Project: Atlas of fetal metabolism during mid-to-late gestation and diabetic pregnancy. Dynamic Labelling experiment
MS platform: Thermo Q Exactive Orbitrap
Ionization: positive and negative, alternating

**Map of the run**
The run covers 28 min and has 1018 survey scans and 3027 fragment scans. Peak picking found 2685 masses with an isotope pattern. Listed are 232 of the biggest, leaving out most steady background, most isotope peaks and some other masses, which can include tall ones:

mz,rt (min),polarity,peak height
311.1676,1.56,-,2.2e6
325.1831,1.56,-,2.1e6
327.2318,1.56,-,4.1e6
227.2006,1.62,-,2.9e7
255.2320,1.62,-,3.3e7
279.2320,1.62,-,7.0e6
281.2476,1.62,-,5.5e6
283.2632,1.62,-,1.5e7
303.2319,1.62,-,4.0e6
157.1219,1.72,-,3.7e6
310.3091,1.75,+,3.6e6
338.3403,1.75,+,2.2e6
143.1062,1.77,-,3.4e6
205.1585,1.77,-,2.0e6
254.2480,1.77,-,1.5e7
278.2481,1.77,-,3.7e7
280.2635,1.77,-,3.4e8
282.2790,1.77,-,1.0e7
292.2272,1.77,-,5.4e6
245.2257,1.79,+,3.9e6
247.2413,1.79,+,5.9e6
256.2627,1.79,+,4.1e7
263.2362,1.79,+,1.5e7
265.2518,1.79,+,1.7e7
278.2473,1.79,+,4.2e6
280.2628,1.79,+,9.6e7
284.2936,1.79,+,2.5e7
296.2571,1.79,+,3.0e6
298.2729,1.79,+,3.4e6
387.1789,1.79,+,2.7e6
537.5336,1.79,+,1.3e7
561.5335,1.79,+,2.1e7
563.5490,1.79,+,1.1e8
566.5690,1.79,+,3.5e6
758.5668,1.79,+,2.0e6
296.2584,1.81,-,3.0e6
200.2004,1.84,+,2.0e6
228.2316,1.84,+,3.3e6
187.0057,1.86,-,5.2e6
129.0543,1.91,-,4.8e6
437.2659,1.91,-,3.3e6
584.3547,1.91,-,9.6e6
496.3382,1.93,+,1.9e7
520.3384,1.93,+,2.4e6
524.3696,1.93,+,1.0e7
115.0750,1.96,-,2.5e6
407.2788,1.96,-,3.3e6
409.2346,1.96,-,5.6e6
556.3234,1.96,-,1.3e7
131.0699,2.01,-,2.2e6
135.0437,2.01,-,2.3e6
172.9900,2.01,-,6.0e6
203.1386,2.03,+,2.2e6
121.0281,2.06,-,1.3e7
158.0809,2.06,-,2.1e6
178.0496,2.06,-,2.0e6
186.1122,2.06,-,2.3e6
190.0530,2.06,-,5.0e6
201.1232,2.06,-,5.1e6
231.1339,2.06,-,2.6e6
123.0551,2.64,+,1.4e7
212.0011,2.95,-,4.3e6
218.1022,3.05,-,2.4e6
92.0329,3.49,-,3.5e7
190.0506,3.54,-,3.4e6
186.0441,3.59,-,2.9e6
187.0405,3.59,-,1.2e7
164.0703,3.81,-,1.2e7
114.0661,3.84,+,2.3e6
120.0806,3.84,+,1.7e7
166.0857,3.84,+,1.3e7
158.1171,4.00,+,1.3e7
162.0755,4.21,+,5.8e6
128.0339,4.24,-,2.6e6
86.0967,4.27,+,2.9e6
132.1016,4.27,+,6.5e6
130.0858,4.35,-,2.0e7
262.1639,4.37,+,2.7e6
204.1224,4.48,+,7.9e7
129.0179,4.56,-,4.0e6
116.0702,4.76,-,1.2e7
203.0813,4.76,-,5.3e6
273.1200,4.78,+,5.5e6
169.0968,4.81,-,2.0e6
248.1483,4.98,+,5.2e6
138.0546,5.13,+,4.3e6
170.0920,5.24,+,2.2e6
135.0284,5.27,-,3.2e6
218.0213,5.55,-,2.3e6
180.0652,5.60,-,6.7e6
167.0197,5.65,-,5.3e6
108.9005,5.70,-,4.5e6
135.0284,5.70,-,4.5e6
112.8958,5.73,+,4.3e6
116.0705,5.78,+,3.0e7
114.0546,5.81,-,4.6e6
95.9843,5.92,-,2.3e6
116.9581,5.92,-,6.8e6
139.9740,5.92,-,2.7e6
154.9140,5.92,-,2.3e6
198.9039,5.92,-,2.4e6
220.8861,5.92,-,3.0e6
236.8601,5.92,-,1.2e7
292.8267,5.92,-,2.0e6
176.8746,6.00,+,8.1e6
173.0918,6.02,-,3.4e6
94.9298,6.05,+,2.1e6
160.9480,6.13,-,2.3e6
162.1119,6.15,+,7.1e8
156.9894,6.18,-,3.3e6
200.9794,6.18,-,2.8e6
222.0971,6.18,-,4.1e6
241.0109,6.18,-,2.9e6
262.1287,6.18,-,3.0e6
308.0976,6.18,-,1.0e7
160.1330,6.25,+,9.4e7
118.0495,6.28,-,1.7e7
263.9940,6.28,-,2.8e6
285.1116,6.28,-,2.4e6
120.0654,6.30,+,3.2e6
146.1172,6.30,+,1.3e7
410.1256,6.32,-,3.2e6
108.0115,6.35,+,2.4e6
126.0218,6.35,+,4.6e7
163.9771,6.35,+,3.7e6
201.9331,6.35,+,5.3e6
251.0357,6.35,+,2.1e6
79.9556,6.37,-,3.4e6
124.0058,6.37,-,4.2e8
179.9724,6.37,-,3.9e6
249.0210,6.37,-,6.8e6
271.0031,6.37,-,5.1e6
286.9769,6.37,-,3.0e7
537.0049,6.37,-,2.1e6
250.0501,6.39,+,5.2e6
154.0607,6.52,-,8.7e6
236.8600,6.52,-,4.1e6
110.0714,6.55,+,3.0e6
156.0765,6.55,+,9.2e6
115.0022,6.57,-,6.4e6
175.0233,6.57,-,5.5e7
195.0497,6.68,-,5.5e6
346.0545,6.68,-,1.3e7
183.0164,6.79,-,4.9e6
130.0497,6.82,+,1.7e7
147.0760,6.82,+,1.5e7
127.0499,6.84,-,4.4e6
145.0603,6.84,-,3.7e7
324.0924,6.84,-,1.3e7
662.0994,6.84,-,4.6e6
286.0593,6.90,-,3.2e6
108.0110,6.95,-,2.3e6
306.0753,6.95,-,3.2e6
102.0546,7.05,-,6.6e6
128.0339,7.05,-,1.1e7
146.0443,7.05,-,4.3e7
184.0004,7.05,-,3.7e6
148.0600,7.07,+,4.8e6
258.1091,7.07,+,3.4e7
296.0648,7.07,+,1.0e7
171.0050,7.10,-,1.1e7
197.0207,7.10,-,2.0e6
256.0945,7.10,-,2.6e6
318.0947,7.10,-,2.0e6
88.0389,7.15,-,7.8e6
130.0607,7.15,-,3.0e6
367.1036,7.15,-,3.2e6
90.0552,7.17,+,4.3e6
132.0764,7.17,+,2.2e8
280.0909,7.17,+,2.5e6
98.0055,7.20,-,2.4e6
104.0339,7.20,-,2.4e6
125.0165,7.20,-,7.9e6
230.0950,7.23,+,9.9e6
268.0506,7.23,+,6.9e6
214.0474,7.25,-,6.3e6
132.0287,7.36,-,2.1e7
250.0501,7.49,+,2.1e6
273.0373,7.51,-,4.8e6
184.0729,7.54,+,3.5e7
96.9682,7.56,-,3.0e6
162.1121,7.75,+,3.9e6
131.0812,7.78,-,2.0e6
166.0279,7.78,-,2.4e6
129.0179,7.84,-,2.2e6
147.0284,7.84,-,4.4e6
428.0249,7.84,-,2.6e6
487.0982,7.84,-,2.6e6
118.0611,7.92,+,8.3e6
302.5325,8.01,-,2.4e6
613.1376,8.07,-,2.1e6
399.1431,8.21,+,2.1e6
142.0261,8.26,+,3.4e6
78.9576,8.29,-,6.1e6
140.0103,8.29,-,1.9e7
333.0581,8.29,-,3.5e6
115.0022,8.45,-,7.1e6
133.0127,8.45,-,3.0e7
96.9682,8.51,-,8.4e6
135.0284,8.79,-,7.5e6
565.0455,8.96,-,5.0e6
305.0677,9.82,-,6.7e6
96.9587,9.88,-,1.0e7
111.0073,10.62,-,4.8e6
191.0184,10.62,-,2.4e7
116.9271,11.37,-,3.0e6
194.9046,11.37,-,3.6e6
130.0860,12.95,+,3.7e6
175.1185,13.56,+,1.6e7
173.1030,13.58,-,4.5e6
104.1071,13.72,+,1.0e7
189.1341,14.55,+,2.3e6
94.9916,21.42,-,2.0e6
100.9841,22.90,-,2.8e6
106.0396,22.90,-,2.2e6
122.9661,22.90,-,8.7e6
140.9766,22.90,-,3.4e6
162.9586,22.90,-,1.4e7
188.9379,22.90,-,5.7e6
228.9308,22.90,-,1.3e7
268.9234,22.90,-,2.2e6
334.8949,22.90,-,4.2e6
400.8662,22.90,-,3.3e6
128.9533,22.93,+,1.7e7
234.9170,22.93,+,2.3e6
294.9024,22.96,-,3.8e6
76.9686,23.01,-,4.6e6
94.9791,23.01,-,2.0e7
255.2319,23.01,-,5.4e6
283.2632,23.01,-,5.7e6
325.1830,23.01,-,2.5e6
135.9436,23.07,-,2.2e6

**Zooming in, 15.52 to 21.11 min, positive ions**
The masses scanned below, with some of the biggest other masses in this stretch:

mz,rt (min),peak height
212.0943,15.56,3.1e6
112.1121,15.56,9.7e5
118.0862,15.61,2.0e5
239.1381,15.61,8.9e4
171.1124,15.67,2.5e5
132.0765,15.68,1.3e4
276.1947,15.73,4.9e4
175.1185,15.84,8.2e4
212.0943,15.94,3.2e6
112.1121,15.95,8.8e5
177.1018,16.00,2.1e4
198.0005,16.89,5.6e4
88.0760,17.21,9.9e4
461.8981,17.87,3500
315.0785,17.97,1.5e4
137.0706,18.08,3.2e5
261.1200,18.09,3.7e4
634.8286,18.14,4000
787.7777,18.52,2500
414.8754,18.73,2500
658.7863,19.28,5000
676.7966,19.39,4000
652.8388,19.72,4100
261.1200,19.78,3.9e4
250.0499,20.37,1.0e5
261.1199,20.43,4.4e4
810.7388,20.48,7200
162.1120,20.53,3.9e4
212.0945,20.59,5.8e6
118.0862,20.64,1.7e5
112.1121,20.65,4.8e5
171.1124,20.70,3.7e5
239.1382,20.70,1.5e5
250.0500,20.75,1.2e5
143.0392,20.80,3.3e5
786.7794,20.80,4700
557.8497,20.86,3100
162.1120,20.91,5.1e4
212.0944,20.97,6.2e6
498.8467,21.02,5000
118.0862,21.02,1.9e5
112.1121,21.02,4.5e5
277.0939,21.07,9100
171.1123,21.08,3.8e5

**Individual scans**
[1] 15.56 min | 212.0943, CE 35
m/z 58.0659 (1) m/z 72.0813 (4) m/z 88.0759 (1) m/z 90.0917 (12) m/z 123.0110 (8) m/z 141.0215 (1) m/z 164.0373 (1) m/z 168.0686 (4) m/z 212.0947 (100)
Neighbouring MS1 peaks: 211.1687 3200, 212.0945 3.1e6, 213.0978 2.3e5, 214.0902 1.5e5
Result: The ion is C7H18NO4S+.

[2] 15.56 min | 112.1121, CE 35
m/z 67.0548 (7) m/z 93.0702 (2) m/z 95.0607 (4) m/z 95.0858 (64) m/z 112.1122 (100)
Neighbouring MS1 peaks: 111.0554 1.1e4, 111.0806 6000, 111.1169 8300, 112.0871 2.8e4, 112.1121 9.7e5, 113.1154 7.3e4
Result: The ion is C7H14N+.

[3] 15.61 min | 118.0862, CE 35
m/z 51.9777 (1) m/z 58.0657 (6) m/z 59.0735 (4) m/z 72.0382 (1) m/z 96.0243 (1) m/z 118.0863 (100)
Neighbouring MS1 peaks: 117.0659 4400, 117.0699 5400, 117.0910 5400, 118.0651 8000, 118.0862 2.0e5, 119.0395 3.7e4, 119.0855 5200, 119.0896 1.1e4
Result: The ion is C5H12NO2+.

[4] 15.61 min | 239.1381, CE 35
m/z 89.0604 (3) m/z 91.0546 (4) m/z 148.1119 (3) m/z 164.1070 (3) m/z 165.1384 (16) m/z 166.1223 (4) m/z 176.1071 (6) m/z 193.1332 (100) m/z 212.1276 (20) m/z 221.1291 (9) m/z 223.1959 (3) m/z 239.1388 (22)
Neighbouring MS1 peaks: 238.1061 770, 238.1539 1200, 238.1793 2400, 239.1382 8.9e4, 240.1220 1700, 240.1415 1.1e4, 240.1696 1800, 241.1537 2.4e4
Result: The ion is C12H19N2O3+. Class: Carboxylic acids and derivatives.
Possible structures for C12H18N2O3 [M+H]+ (probability):
0.04 O=C(O)C1C2CNCC(C2)C2CCCC(=O)N21
0.04 2-amino-6-(2-formyl-5-methylpyrrol-1-yl)hexanoic acid, Cc1ccc(C=O)n1CCCCC(N)C(=O)O (in silico)
0.03 O=C(O)C1CC2(CN1)CC1(CCCC1)NC2=O
0.89 none of these

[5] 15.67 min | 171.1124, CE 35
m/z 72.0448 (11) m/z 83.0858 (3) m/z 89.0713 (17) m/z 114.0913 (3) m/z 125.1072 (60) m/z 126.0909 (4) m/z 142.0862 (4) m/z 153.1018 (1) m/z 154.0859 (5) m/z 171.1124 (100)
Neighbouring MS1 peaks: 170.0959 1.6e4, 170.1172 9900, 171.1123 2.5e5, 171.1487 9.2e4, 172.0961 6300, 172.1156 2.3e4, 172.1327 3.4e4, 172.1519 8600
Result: The ion is C8H15N2O2+.

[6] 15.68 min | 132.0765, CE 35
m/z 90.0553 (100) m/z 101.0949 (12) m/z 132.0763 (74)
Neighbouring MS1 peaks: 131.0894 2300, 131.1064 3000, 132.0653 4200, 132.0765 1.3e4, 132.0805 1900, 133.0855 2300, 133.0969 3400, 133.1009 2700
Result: The ion is C4H10N3O2+. This scan alone may not settle the call.
Possible structures for C4H9N3O2 [M+H]+ (probability):
0.10 Creatine, CN(CC(=O)O)C(=N)N
0.90 none of these

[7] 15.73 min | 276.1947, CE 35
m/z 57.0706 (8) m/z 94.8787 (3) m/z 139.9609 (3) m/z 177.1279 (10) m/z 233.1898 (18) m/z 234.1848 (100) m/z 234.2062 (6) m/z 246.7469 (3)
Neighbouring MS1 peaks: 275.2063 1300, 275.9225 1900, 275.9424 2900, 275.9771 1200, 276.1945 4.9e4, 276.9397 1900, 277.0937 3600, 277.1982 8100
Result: The ion is C17H26NO2+.

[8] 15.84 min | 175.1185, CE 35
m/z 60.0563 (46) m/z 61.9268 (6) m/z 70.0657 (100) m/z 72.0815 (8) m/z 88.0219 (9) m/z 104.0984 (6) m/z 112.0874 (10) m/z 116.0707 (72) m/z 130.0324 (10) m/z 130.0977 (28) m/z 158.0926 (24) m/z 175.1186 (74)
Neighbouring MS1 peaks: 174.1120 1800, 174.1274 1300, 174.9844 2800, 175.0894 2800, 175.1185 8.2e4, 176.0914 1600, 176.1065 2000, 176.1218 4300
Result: Putatively Arginine (C6H14N4O2, [M+H]+): N=C(N)NCCCC(N)C(=O)O. Compound class: Organic acids and derivatives / Carboxylic acids and derivatives.

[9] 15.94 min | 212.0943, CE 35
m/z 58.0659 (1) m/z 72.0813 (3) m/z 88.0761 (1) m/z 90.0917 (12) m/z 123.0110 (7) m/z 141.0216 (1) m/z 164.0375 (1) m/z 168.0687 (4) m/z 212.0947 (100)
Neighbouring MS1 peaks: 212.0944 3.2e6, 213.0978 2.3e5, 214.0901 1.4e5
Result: The ion is C7H18NO4S+.

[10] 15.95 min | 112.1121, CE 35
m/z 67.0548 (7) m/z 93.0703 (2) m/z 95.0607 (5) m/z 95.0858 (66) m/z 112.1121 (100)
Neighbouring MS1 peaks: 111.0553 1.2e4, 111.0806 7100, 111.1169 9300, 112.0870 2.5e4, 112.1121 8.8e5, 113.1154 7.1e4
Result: The ion is C7H14N+.

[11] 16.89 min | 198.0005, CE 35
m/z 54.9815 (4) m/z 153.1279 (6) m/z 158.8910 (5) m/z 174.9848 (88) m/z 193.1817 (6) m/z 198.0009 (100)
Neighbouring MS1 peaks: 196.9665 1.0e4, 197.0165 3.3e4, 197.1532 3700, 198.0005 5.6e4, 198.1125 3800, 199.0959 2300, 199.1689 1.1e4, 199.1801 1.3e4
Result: Likely inorganic or metal-containing ion.

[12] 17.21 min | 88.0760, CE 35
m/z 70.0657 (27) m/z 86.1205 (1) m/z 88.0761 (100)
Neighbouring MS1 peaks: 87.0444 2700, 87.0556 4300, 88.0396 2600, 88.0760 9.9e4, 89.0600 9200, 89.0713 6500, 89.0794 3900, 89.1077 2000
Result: Neutral losses: H2O to 70.0657. Ion C4H10NO+, likely [M+H]+ of C4H9NO; structure open. This scan alone may not settle the call.
Possible structures (probability):
0.16 2-(1-Aziridinyl)ethanol, OCCN1CC1 as [M+H]+
0.06 Morpholine, C1COCCN1 as [M+H]+
0.05 Diethanolamine, OCCNCCO as [M+H-H2O]+
0.03 pyrrolidin-3-ol, OC1CCNC1 as [M+H]+
0.70 none of these

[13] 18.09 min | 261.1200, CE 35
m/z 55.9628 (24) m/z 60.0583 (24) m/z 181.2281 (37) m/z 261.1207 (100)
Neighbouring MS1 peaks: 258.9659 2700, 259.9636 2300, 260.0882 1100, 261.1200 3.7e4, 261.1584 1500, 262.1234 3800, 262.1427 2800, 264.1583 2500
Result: The ion is C12H18N2NaO3+. Another ion of the same compound would help confirm this.

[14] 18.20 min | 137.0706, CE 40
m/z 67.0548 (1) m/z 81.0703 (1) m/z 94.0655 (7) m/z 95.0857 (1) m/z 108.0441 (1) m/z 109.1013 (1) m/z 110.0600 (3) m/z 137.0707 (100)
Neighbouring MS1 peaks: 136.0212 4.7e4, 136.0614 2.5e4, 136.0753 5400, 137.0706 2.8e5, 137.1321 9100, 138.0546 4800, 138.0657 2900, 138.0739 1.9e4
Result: The ion is C7H9N2O+. Class: Pyridines and derivatives.

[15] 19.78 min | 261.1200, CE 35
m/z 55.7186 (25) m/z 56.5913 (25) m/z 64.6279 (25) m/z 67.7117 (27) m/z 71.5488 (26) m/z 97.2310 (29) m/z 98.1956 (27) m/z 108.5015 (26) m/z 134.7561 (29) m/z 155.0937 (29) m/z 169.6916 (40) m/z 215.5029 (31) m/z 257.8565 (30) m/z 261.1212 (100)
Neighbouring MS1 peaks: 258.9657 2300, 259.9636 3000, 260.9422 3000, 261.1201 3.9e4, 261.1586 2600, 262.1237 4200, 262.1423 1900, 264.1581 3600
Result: The ion is C12H18N2NaO3+. Another ion of the same compound would help confirm this. Some main peaks are unassigned, so the spectrum may be mixed.

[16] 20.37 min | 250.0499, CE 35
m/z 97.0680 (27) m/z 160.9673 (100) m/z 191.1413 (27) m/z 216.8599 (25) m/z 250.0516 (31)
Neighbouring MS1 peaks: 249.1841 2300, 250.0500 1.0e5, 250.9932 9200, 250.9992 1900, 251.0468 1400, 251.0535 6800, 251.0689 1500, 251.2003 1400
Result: The ion is C7H17KNO4S+. Another ion of the same compound would help confirm this.

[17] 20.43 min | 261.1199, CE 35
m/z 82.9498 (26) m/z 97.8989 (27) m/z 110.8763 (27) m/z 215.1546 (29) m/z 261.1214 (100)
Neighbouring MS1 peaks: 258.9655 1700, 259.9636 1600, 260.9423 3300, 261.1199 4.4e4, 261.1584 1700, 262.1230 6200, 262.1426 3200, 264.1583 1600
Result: The ion is C12H18N2NaO3+. Another ion of the same compound would help confirm this. Some main peaks are unassigned, so the spectrum may be mixed.

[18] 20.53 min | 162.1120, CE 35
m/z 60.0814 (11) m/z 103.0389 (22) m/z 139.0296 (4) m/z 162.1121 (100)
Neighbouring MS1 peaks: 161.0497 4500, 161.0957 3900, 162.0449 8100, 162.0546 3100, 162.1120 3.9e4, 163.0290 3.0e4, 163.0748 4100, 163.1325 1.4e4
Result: The ion is C7H16NO3+.

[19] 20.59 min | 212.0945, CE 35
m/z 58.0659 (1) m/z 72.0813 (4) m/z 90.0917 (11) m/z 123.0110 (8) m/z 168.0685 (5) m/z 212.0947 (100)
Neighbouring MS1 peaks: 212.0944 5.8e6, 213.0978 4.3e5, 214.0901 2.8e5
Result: The ion is C7H18NO4S+.

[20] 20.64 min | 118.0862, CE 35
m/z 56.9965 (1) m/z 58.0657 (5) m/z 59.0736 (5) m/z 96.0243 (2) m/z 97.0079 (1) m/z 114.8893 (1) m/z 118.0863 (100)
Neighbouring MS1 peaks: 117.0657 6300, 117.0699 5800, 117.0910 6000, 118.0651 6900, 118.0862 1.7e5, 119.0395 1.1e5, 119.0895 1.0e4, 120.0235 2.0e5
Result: The ion is C5H12NO2+. Class: Carboxylic acids and derivatives.

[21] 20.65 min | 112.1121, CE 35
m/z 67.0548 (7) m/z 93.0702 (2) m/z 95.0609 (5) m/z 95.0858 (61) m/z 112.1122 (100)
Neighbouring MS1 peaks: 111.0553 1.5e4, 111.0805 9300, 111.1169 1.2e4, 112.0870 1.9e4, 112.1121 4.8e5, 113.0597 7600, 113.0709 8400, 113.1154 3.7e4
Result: The ion is C7H14N+.

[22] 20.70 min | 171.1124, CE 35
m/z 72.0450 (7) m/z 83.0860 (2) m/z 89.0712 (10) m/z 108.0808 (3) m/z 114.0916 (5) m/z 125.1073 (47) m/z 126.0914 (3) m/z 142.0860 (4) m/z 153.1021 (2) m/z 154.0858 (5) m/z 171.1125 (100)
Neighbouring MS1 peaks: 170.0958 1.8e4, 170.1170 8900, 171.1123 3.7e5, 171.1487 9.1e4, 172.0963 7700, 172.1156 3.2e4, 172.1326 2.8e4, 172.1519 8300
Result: The ion is C8H15N2O2+.

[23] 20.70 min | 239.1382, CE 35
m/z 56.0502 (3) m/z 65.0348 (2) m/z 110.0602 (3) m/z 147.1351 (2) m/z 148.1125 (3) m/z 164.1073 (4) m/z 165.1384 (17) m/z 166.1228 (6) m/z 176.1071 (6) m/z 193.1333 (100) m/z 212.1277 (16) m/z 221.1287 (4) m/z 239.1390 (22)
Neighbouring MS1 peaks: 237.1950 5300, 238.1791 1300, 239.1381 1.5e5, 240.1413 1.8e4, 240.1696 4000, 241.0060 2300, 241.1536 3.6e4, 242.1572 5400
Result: The ion is C12H19N2O3+. Class: Carboxylic acids and derivatives.
Possible structures for C12H18N2O3 [M+H]+ (probability):
0.04 O=C(O)C1C2CNCC(C2)C2CCCC(=O)N21
0.04 2-amino-6-(2-formyl-5-methylpyrrol-1-yl)hexanoic acid, Cc1ccc(C=O)n1CCCCC(N)C(=O)O (in silico)
0.03 O=C(O)C1CC2(CN1)CC1(CCCC1)NC2=O
0.89 none of these

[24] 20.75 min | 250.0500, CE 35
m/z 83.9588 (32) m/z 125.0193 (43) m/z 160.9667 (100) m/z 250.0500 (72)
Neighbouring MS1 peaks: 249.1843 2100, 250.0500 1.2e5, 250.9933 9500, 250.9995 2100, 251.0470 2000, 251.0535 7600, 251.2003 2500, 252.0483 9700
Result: The ion is C7H17KNO4S+. Another ion of the same compound would help confirm this.

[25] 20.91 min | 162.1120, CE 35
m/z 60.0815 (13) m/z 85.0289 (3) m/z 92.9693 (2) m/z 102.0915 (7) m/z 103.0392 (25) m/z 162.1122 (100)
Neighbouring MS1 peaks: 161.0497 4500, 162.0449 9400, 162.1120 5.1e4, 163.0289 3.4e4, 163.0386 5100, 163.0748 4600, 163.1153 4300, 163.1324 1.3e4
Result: The ion is C7H16NO3+.

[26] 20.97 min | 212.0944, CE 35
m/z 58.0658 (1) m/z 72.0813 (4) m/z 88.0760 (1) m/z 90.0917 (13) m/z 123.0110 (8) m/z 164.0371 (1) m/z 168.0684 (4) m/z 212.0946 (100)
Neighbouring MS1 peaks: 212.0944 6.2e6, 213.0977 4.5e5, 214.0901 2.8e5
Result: The ion is C7H18NO4S+. Class: Organic sulfonic acids and derivatives.

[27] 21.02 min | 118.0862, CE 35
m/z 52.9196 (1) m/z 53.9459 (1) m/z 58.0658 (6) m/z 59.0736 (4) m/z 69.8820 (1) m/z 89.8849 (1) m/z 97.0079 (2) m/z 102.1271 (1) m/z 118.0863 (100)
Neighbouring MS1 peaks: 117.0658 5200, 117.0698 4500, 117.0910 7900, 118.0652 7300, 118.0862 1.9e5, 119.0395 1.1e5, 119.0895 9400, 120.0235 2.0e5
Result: The ion is C5H12NO2+. Class: Carboxylic acids and derivatives.

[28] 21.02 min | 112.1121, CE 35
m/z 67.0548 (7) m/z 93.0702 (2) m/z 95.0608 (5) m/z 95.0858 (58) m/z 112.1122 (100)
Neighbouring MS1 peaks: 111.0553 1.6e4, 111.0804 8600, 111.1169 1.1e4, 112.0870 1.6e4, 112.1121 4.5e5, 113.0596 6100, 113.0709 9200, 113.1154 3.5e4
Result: The ion is C7H14N+.

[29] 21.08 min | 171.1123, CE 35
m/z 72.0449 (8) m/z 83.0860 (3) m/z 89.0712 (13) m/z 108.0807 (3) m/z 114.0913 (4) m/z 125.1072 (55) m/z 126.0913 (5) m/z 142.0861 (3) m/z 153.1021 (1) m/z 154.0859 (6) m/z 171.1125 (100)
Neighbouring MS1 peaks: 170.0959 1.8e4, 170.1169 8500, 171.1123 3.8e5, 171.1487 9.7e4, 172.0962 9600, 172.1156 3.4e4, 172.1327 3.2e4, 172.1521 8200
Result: The ion is C8H15N2O2+.

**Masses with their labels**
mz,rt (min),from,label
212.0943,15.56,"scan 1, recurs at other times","C7H18NO4S+ (perhaps background, or a peak's tail)"
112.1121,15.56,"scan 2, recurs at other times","C7H14N+ (perhaps background, or a peak's tail)"
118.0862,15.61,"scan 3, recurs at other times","C5H12NO2+ (perhaps background, or a peak's tail)"
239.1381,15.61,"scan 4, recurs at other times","C12H19N2O3+ (perhaps background, or a peak's tail)"
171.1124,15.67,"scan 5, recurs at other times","C8H15N2O2+ (perhaps background, or a peak's tail)"
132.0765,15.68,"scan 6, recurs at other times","probably C4H10N3O2+ (perhaps background, or a peak's tail)"
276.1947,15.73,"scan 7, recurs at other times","C17H26NO2+ (perhaps background, or a peak's tail)"
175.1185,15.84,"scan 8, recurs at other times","putatively Arginine, C6H14N4O2 [M+H]+ (perhaps background, or a peak's tail)"
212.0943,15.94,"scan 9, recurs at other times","C7H18NO4S+ (perhaps background, or a peak's tail)"
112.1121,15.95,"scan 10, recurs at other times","C7H14N+ (perhaps background, or a peak's tail)"
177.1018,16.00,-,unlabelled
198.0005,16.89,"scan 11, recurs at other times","probably an inorganic or metal-containing ion (perhaps background, or a peak's tail)"
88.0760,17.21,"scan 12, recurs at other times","probably C4H9NO [M+H]+ (perhaps background, or a peak's tail)"
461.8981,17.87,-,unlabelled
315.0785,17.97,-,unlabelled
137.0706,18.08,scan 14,C7H9N2O+
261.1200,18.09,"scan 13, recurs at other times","probably C12H18N2NaO3+ (perhaps background, or a peak's tail)"
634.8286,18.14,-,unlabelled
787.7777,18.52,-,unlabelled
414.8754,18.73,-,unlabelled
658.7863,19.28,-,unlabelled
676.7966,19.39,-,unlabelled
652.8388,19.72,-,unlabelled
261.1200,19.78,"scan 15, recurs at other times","probably C12H18N2NaO3+ (the spectrum may be mixed) (perhaps background, or a peak's tail)"
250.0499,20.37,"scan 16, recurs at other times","probably C7H17KNO4S+ (perhaps background, or a peak's tail)"
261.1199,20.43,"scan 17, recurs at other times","probably C12H18N2NaO3+ (the spectrum may be mixed) (perhaps background, or a peak's tail)"
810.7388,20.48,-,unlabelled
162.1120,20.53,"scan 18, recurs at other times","C7H16NO3+ (perhaps background, or a peak's tail)"
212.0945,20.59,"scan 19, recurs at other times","C7H18NO4S+ (perhaps background, or a peak's tail)"
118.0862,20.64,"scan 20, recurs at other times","C5H12NO2+ (perhaps background, or a peak's tail)"
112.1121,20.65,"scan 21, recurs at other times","C7H14N+ (perhaps background, or a peak's tail)"
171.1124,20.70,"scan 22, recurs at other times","C8H15N2O2+ (perhaps background, or a peak's tail)"
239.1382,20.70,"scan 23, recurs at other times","C12H19N2O3+ (perhaps background, or a peak's tail)"
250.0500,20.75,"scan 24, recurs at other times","probably C7H17KNO4S+ (perhaps background, or a peak's tail)"
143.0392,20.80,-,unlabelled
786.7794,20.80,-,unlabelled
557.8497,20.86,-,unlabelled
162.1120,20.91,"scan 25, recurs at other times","C7H16NO3+ (perhaps background, or a peak's tail)"
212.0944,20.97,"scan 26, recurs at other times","C7H18NO4S+ (perhaps background, or a peak's tail)"
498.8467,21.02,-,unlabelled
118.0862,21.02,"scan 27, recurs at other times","C5H12NO2+ (perhaps background, or a peak's tail)"
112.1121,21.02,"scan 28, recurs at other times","C7H14N+ (perhaps background, or a peak's tail)"
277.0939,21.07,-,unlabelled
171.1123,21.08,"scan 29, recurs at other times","C8H15N2O2+ (perhaps background, or a peak's tail)"